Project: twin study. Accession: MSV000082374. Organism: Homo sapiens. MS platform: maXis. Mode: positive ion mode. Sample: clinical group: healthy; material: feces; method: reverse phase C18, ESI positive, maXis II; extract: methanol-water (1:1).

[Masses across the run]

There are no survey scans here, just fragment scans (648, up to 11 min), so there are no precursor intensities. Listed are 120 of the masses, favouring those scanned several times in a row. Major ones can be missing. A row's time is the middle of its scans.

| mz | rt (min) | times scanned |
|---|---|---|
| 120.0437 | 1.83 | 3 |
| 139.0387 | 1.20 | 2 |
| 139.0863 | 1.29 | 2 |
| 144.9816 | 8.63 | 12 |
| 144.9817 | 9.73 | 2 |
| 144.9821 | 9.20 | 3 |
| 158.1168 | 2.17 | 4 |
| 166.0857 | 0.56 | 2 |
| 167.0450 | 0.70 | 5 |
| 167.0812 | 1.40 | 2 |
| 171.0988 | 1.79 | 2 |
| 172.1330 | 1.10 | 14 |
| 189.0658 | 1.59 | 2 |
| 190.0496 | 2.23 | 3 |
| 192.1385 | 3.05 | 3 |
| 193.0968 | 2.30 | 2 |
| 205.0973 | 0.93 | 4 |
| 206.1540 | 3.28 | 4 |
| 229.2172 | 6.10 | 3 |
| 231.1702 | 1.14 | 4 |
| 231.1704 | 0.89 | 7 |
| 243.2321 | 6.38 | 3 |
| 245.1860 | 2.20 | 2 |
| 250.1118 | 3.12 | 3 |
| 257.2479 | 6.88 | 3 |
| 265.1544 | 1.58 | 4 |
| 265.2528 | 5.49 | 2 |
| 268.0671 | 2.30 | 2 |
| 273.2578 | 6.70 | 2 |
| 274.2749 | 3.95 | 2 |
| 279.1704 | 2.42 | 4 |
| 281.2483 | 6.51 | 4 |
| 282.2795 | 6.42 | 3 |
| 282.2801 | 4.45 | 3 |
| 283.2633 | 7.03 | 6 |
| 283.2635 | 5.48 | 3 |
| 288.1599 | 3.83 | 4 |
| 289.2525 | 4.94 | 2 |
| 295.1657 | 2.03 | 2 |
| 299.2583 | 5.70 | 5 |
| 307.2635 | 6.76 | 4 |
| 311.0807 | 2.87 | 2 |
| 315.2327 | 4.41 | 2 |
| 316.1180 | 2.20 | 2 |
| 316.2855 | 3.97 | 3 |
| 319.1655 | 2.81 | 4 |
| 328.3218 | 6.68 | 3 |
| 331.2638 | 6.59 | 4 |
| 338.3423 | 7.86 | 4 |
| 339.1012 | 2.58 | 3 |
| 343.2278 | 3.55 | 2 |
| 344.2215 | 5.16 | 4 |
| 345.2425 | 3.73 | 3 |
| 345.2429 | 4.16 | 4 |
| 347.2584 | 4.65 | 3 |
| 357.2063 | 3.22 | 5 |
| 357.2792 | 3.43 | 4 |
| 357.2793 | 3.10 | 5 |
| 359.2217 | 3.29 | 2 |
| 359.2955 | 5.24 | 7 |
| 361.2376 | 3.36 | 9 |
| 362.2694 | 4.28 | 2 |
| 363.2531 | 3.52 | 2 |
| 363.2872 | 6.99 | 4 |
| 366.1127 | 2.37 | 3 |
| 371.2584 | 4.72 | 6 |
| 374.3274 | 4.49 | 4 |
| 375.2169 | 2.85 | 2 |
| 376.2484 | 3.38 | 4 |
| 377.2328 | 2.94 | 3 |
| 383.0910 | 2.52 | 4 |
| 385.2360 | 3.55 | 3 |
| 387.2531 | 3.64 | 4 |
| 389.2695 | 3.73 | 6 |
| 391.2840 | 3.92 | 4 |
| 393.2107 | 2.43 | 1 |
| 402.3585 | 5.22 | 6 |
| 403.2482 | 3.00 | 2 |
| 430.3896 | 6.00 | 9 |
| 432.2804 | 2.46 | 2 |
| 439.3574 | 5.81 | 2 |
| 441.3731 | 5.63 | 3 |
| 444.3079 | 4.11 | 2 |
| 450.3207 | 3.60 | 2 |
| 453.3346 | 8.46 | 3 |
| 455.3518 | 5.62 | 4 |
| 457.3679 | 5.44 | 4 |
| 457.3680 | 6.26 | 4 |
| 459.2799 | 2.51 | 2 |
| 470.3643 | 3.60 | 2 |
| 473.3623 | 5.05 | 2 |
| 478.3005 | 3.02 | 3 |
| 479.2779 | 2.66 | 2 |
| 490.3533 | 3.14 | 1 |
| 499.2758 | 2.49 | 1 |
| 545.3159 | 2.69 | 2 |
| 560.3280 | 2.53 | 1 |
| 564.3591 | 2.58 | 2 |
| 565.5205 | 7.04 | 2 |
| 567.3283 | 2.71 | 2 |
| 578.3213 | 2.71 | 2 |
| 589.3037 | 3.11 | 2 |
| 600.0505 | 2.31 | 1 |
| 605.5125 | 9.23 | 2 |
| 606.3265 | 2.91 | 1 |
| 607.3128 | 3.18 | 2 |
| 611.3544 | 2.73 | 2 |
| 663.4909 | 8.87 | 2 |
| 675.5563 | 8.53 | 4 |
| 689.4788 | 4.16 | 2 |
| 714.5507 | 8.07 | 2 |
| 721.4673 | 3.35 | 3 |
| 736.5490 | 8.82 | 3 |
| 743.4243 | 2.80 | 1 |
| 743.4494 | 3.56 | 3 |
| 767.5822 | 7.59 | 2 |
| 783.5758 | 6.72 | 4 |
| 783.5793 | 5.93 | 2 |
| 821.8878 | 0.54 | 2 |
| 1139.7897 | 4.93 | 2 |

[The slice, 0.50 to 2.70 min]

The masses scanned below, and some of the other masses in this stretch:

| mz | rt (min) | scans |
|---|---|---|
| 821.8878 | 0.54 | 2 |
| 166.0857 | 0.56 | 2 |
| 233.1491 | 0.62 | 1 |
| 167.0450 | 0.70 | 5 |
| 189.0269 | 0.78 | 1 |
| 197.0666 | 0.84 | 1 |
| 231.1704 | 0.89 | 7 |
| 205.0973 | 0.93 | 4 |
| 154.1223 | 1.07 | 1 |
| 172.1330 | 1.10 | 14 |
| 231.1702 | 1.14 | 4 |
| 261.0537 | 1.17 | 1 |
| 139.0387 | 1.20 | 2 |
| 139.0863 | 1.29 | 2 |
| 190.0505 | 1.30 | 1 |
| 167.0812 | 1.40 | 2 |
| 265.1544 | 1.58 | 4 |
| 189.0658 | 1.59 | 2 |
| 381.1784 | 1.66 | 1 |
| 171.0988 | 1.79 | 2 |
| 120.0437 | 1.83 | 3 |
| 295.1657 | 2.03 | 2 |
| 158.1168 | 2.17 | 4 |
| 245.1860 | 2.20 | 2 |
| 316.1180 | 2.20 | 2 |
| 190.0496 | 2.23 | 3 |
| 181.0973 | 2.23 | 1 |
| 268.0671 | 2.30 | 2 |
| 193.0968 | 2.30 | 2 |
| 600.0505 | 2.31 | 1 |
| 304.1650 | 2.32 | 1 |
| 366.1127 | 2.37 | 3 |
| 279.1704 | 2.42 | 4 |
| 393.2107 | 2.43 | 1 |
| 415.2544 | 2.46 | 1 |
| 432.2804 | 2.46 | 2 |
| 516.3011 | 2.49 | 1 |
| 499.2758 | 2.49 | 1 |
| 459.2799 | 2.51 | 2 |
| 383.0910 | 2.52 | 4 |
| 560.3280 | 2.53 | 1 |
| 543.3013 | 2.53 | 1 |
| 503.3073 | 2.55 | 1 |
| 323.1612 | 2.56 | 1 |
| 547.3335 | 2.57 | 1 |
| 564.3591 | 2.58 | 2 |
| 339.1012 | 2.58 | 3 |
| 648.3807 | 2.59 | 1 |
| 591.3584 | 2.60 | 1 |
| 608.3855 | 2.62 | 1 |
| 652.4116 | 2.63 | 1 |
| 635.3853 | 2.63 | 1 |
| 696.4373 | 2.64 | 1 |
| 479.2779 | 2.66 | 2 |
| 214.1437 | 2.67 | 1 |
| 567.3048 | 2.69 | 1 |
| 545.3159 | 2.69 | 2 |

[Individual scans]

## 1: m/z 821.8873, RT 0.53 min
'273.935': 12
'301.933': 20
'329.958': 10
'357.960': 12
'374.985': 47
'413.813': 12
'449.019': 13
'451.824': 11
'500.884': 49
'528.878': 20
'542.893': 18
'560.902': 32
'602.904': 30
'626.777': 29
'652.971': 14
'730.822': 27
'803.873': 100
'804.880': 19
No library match. No confident formula. Neutral losses: H2O to 803.873, C3H9NO2 to 730.822.

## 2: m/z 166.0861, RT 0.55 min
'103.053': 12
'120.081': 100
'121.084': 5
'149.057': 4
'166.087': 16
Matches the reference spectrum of Phenylalanine. Formula C9H11NO2, ion [M+H]+, structure NC(Cc1ccccc1)C(=O)O. Belongs to Carboxylic acids and derivatives.
Assigned peaks:
- 103.053 C8H7+
- 120.081 C8H10N+
- 166.087 precursor

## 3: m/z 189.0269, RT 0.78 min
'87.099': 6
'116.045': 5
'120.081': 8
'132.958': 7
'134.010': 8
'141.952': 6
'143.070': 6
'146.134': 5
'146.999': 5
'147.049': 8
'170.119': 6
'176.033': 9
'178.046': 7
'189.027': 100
Composition C7H6N2NaO3+; not identified further. This ion alone may not settle the call.

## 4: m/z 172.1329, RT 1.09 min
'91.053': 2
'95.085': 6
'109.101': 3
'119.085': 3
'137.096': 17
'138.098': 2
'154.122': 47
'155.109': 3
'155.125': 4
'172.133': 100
Level 2: gabapentin | C9H17NO2 | [M+H]+ | NCC1(CC(=O)O)CCCCC1. Belongs to Organic acids and derivatives / Carboxylic acids and derivatives.
Assigned peaks:
- 91.053 C7H7+
- 95.085 C7H11+
- 109.101 C8H13+
- 119.085 C9H11+
- 137.096 C9H13O+
- 154.122 C9H16NO+
- 172.133 precursor

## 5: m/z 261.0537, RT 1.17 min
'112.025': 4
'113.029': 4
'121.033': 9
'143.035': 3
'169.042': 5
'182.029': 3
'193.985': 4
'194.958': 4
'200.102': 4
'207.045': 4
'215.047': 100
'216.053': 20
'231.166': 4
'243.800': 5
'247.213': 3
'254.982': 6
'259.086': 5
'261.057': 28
C9H13N2O5S+; most likely C9H12N2O5S as [M+H]+. No structure assigned. Confidence 0.79.
Possible structures for C9H12N2O5S [M+H]+ (probability):
- CC1(C)SC2C(C(=O)O)NC(=O)N2C1C(=O)O: 0.31
- O=C(O)Cc1cc(=O)n(C2CCS(=O)(=O)C2)[nH]1: 0.05
- not listed: 0.64
Assigned peaks:
- 169.042 C7H9N2OS+
- 215.047 C8H11N2O3S+

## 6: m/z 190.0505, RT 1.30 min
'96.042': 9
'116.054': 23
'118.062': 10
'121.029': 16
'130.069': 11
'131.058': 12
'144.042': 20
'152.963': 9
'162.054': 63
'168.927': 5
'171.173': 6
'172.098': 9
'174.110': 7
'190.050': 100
C10H8NO3+; most likely C10H7NO3 as [M+H]+. No structure assigned.

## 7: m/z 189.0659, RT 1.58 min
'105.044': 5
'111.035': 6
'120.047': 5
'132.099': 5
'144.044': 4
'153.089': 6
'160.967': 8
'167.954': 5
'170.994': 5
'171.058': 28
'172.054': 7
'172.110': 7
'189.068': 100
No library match. No confident formula. Neutral losses: HCl to 153.089, CH3NO to 144.044. By mass alone: 105.044 C6H5N2+.

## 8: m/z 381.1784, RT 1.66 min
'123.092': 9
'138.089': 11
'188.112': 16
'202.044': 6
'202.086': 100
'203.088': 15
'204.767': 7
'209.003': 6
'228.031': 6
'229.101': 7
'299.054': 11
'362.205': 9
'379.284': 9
Ion formula probably C22H25N2O4+. A better scan would help confirm this. Confidence 0.71.
Assigned peaks:
- 123.092 C7H11N2+
- 202.086 C12H12NO2+
- 229.101 C18H13+

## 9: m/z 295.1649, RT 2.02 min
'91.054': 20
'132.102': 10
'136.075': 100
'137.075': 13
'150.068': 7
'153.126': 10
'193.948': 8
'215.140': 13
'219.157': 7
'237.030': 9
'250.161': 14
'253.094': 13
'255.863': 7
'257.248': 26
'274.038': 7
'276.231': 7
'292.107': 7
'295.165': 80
C15H23N2O4+; most likely C15H22N2O4 as [M+H]+. No structure assigned. Confidence 0.92. Likely class: Carboxylic acids and derivatives.
Assigned peaks:
- 91.054 C7H7+
- 132.102 C6H14NO2+
- 136.075 C8H10NO+
- 295.165 precursor

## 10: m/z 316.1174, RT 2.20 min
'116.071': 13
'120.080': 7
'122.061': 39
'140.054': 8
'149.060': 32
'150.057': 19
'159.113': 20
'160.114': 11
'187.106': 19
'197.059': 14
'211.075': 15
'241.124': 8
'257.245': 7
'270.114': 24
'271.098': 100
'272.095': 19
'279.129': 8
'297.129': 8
C17H18NO5+; most likely C17H17NO5 as [M+H]+. No structure assigned.

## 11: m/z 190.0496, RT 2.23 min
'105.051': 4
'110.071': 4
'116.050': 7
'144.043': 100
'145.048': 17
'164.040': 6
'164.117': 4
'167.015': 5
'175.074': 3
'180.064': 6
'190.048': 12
C10H8NO3+; most likely C10H7NO3 as [M+H]+. No structure assigned. Confidence 0.98.
Possible structures for C10H7NO3 [M+H]+ (probability):
- Kynurenic acid, O=C(O)c1cc(=O)c2ccccc2[nH]1: 0.35
- not listed: 0.65
Assigned peaks:
- 116.050 C8H6N+
- 144.043 C9H6NO+
- 190.048 precursor

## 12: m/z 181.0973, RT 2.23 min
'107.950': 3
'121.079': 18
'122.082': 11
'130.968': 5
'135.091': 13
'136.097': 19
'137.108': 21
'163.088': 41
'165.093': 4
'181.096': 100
Ion formula probably C9H13N2O2+.

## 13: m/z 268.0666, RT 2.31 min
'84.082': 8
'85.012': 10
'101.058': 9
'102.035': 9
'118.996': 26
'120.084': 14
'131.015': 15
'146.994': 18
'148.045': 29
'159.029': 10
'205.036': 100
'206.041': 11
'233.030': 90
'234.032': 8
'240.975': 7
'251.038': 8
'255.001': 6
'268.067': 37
Composition C9H18NO4S2+; not identified further. Confidence 0.94.
Assigned peaks:
- 84.082 C5H10N+
- 120.084 C5H14NS+
- 131.015 C5H7O2S+
- 146.994 C5H7OS2+
- 159.029 C7H11S2+
- 205.036 C8H13O2S2+
- 233.030 C9H13O3S2+
- 268.067 precursor

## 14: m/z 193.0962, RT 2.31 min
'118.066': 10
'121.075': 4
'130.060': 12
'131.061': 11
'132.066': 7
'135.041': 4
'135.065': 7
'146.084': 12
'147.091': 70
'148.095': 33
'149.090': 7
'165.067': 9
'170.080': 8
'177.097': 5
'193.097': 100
C10H13N2O2+; most likely C10H12N2O2 as [M+H]+. No structure assigned. A better scan would help confirm this. Confidence 0.84.
Assigned peaks:
- 118.066 C8H8N+
- 121.075 C7H9N2+
- 131.061 C8H7N2+
- 146.084 C9H10N2+•
- 147.091 C9H11N2+
- 193.097 precursor

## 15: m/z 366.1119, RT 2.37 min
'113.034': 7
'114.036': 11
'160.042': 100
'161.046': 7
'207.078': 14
C16H20N3O5S+; most likely C16H19N3O5S as [M+H]+. No structure assigned. Confidence 0.98. Likely class: Peptidomimetics.
Possible structures for C16H19N3O5S [M+H]+ (probability):
- amoxicillin diketopiperazine, CC1(C)SC(C2NC(=O)C(c3ccc(O)cc3)NC2=O)NC1C(=O)O: 0.18
- not listed: 0.82
Assigned peaks:
- 113.034 C4H5N2O2+
- 114.036 C5H8NS+
- 160.042 C6H10NO2S+
- 207.078 C13H9N3+•

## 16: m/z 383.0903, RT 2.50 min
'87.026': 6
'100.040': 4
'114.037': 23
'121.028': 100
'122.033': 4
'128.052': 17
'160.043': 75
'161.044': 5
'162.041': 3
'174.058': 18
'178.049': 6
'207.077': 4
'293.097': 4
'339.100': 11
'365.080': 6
C16H19N2O7S+; most likely C16H18N2O7S as [M+H]+. No structure assigned. Confidence 0.97. Likely class: Carboxylic acids and derivatives.
Possible structures for C16H18N2O7S [M+H]+ (probability):
- CC1(C)SC(C(NC(=O)C(=O)c2ccc(O)cc2)C(=O)O)NC1C(=O)O (in silico): 0.22
- not listed: 0.78
Assigned peaks:
- 87.026 C4H7S+
- 114.037 C5H8NS+
- 121.028 C7H5O2+
- 128.052 C6H10NS+
- 160.043 C6H10NO2S+
- 174.058 C7H12NO2S+
- 178.049 C9H8NO3+
- 339.100 C15H19N2O5S+
- 365.080 C16H17N2O6S+

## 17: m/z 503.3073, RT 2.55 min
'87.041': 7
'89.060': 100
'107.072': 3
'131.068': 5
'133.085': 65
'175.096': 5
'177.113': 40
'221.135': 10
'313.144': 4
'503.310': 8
C22H46O12, seen as [M+H]+; assigned to undecaethylene glycol, OCCOCCOCCOCCOCCOCCOCCOCCOCCOCCOCCO. Confidence 0.93. Likely class: Organooxygen compounds.
Possible structures for C22H46O12 [M+H]+ (probability):
- undecaethylene glycol, OCCOCCOCCOCCOCCOCCOCCOCCOCCOCCOCCO: 0.93
- not listed: 0.07
Assigned peaks:
- 89.060 C4H9O2+
- 133.085 C6H13O3+
- 175.096 C8H15O4+
- 177.113 C8H17O4+
- 503.310 precursor

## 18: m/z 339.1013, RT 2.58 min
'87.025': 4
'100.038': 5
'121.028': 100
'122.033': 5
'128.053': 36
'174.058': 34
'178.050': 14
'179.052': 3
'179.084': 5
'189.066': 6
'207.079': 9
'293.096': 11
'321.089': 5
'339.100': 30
C15H19N2O5S+; most likely C15H18N2O5S as [M+H]+. No structure assigned. Confidence 0.93. Likely class: Carboxylic acids and derivatives.
Possible structures for C15H18N2O5S [M+H]+ (probability):
- CC1(C)SC(CNC(=O)C(=O)c2ccc(O)cc2)NC1C(=O)O (in silico): 0.12
- CC1(C)SC(C(C=O)NC(=O)c2ccccc2O)NC1C(=O)O (in silico): 0.04
- not listed: 0.84
Assigned peaks:
- 121.028 C7H5O2+
- 128.053 C6H10NS+
- 174.058 C7H12NO2S+
- 178.050 C9H8NO3+
- 189.066 C10H9N2O2+
- 207.079 C7H15N2O3S+
- 293.096 C14H17N2O3S+
- 321.089 C15H17N2O4S+
- 339.100 precursor

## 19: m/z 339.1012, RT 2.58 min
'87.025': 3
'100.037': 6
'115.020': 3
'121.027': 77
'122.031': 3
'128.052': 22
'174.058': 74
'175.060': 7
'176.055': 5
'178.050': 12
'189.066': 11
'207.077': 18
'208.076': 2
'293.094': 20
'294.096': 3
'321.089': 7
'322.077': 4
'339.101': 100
C15H19N2O5S+; most likely C15H18N2O5S as [M+H]+. No structure assigned. Confidence 0.93. Likely class: Carboxylic acids and derivatives.
Possible structures for C15H18N2O5S [M+H]+ (probability):
- CC1(C)SC(CNC(=O)C(=O)c2ccc(O)cc2)NC1C(=O)O (in silico): 0.12
- CC1(C)SC(C(C=O)NC(=O)c2ccccc2O)NC1C(=O)O (in silico): 0.04
- not listed: 0.84
Assigned peaks:
- 121.027 C7H5O2+
- 128.052 C6H10NS+
- 174.058 C7H12NO2S+
- 176.055 C6H10NO5+
- 178.050 C9H8NO3+
- 189.066 C10H9N2O2+
- 207.077 C10H11N2O3+
- 293.094 C14H17N2O3S+
- 321.089 C15H17N2O4S+
- 339.101 precursor

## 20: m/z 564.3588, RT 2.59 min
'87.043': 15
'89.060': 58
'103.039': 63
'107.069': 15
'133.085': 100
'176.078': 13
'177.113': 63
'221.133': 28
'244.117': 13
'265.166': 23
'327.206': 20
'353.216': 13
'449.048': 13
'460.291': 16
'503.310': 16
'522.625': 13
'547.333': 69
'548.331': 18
Composition C24H54NO13+; not identified further. Confidence 0.99.
Assigned peaks:
- 87.043 C4H7O2+
- 89.060 C4H9O2+
- 103.039 C4H7O3+
- 133.085 C6H13O3+
- 177.113 C8H17O4+
- 221.133 C17H17+
- 244.117 C11H18NO5+
- 265.166 C15H23NO3+•
- 460.291 C23H42NO8+
- 547.333 C24H51O13+

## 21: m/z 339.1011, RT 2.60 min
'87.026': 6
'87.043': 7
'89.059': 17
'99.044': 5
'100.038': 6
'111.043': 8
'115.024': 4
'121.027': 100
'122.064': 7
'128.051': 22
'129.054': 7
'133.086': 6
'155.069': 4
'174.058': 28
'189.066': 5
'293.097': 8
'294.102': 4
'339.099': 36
C15H19N2O5S+; most likely C15H18N2O5S as [M+H]+. No structure assigned. Confidence 0.88. Likely class: Carboxylic acids and derivatives. A better scan would help confirm this.
Possible structures for C15H18N2O5S [M+H]+ (probability):
- CC1(C)SC(CNC(=O)C(=O)c2ccc(O)cc2)NC1C(=O)O (in silico): 0.10
- CC1(C)SC(C(C=O)NC(=O)c2ccccc2O)NC1C(=O)O (in silico): 0.04
- not listed: 0.86
Assigned peaks:
- 87.026 C4H7S+
- 87.043 C4H7O2+
- 89.059 C4H9O2+
- 99.044 C5H7O2+
- 111.043 C6H7O2+
- 121.027 C7H5O2+
- 122.064 C4H12NOS+
- 128.051 C6H10NS+
- 133.086 C6H13O3+
- 174.058 C7H12NO2S+
- 189.066 C10H9N2O2+
- 339.099 precursor

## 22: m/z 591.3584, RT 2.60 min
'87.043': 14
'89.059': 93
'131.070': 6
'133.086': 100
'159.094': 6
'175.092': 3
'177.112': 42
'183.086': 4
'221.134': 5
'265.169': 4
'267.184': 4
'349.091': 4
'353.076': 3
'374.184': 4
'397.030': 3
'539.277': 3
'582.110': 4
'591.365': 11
Formula C26H54O14, ion [M+H]+. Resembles HO-PEG13-OH (OCCOCCOCCOCCOCCOCCOCCOCCOCCOCCOCCOCCOCCO) but not peak for peak; possibly an isomer.
Assigned peaks:
- 87.043 C4H7O2+
- 89.059 C4H9O2+
- 131.070 C6H11O3+
- 133.086 C6H13O3+
- 177.112 C8H17O4+

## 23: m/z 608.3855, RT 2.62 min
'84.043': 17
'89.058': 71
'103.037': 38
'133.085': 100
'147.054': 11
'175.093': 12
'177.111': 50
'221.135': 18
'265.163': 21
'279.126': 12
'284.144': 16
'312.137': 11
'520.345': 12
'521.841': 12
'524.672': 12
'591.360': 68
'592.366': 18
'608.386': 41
Elutes with scan 22, and the two masses fit one molecule, C26H54O14, as [M+H]+ there and [M+NH4]+ here. [M+NH4]+ of C26H54O14, probably HO-PEG13-OH, OCCOCCOCCOCCOCCOCCOCCOCCOCCOCCOCCOCCOCCO. Confidence 0.76.
Possible structures for C26H54O14 [M+NH4]+ (probability):
- HO-PEG13-OH, OCCOCCOCCOCCOCCOCCOCCOCCOCCOCCOCCOCCOCCO: 0.76
- not listed: 0.24
Assigned peaks:
- 89.058 C4H9O2+
- 133.085 C6H13O3+
- 177.111 C8H17O4+
- 265.163 C12H25O6+
- 279.126 C18H17NO2+•
- 284.144 C21H18N+
- 591.360 C26H55O14+
- 608.386 precursor

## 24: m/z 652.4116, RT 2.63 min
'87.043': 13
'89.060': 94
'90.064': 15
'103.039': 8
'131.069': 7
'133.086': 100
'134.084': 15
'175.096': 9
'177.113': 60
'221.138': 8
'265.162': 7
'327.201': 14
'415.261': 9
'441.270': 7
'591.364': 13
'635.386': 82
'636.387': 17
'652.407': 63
Composition C28H62NO15+; not identified further. Confidence 1.00. Likely class: Organooxygen compounds.
Assigned peaks:
- 87.043 C4H7O2+
- 89.060 C4H9O2+
- 103.039 C4H7O3+
- 131.069 C6H11O3+
- 133.086 C6H13O3+
- 175.096 C8H15O4+
- 177.113 C11H15NO+•
- 221.138 C10H21O5+
- 265.162 C12H25O6+
- 327.201 C14H31O8+
- 635.386 C28H59O15+
- 652.407 precursor

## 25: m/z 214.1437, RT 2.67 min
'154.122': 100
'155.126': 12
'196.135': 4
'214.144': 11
C11H20NO3+; most likely C11H19NO3 as [M+H]+. No structure assigned. Confidence 0.99.
Possible structures for C11H19NO3 [M+H]+ (probability):
- 2-[1-(acetamidomethyl)cyclohexyl]acetic acid, CC(=O)NCC1(CC(=O)O)CCCCC1: 0.47
- not listed: 0.53
Assigned peaks:
- 154.122 C9H16NO+
- 214.144 precursor

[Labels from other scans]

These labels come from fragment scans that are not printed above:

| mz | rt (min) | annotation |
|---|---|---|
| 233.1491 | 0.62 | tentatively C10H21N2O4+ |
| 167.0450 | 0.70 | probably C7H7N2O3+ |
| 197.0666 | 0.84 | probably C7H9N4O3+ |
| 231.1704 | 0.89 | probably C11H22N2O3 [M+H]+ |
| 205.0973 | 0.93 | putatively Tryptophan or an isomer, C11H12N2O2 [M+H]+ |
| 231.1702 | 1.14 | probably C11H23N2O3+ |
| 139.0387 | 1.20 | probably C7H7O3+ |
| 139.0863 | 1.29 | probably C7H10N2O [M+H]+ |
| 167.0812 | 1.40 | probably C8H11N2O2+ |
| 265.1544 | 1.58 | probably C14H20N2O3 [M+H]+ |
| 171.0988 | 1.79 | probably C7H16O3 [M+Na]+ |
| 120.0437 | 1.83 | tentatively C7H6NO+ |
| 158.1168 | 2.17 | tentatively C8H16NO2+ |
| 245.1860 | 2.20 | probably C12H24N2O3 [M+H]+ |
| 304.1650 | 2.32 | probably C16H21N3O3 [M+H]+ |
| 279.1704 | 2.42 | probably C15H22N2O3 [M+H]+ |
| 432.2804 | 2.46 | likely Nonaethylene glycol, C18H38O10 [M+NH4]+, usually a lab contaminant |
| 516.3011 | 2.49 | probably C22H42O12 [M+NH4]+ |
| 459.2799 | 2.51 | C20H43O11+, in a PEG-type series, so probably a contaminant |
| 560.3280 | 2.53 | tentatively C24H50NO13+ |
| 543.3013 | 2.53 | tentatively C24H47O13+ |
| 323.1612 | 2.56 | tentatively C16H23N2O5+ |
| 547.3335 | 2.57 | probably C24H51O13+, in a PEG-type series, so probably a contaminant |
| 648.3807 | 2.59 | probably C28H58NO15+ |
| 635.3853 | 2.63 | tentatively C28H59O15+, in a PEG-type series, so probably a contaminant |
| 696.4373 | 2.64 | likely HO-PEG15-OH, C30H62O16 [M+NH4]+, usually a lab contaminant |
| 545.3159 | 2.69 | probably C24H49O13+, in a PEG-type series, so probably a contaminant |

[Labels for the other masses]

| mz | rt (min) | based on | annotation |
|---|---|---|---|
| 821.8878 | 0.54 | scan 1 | no label |
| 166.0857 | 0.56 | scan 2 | putatively Phenylalanine, C9H11NO2 [M+H]+ |
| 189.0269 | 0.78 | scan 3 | probably C7H6N2NaO3+ |
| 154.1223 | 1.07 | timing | probably [M+H-H2O]+ of the molecule that gives 172.1330 (putatively gabapentin) |
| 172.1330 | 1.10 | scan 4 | putatively gabapentin, C9H17NO2 [M+H]+ |
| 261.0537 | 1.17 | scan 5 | probably C9H12N2O5S [M+H]+ |
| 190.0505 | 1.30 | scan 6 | probably C10H7NO3 [M+H]+ |
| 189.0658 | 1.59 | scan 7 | no label |
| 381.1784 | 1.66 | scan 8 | tentatively C22H25N2O4+ |
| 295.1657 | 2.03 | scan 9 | probably C15H22N2O4 [M+H]+ |
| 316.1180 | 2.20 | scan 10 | probably C17H17NO5 [M+H]+ |
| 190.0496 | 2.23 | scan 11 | probably C10H7NO3 [M+H]+ |
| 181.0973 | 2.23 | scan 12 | tentatively C9H13N2O2+ |
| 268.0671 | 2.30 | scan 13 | C9H18NO4S2+ |
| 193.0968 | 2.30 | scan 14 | probably C10H12N2O2 [M+H]+ |
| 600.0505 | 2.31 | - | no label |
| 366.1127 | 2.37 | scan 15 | probably C16H19N3O5S [M+H]+ |
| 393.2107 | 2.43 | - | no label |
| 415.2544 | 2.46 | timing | probably [M+H]+ of the molecule that gives 432.2804 (likely Nonaethylene glycol), usually a lab contaminant |
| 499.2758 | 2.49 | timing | probably [M+H]+ of the molecule that gives 516.3011 (C22H42O12) |
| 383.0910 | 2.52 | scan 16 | probably C16H18N2O7S [M+H]+ |
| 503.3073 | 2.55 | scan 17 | undecaethylene glycol, C22H46O12 [M+H]+, usually a lab contaminant |
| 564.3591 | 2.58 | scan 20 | C24H54NO13+, in a PEG-type series, so probably a contaminant |
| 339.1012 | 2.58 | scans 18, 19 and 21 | probably C15H18N2O5S [M+H]+ |
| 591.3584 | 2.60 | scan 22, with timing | probably [M+H]+ of the molecule that gives 608.3855 (likely HO-PEG13-OH), usually a lab contaminant |
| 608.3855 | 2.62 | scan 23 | likely HO-PEG13-OH, C26H54O14 [M+NH4]+, usually a lab contaminant |
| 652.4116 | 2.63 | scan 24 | C28H62NO15+, in a PEG-type series, so probably a contaminant |
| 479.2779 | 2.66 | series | likely an ethoxylated polymer, in a series 44.026 Da apart in neutral mass |
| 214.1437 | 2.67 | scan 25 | probably C11H19NO3 [M+H]+ |
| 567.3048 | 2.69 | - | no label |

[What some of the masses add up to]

- At 1.10 min, 2 masses probably come from one molecule, putatively gabapentin (C9H17NO2): 172.1330 [M+H]+ and 154.1223 [M+H-H2O]+.
- At 2.46 min, 2 masses probably come from one molecule, likely Nonaethylene glycol (C18H38O10), usually a lab contaminant: 432.2804 [M+NH4]+ and 415.2544 [M+H]+.
- At 2.49 min, 2 masses probably come from one molecule, C22H42O12: 516.3011 [M+NH4]+ and 499.2758 [M+H]+.
- At 2.62 min, 2 masses probably come from one molecule, likely HO-PEG13-OH (C26H54O14), usually a lab contaminant: 608.3855 [M+NH4]+ and 591.3584 [M+H]+.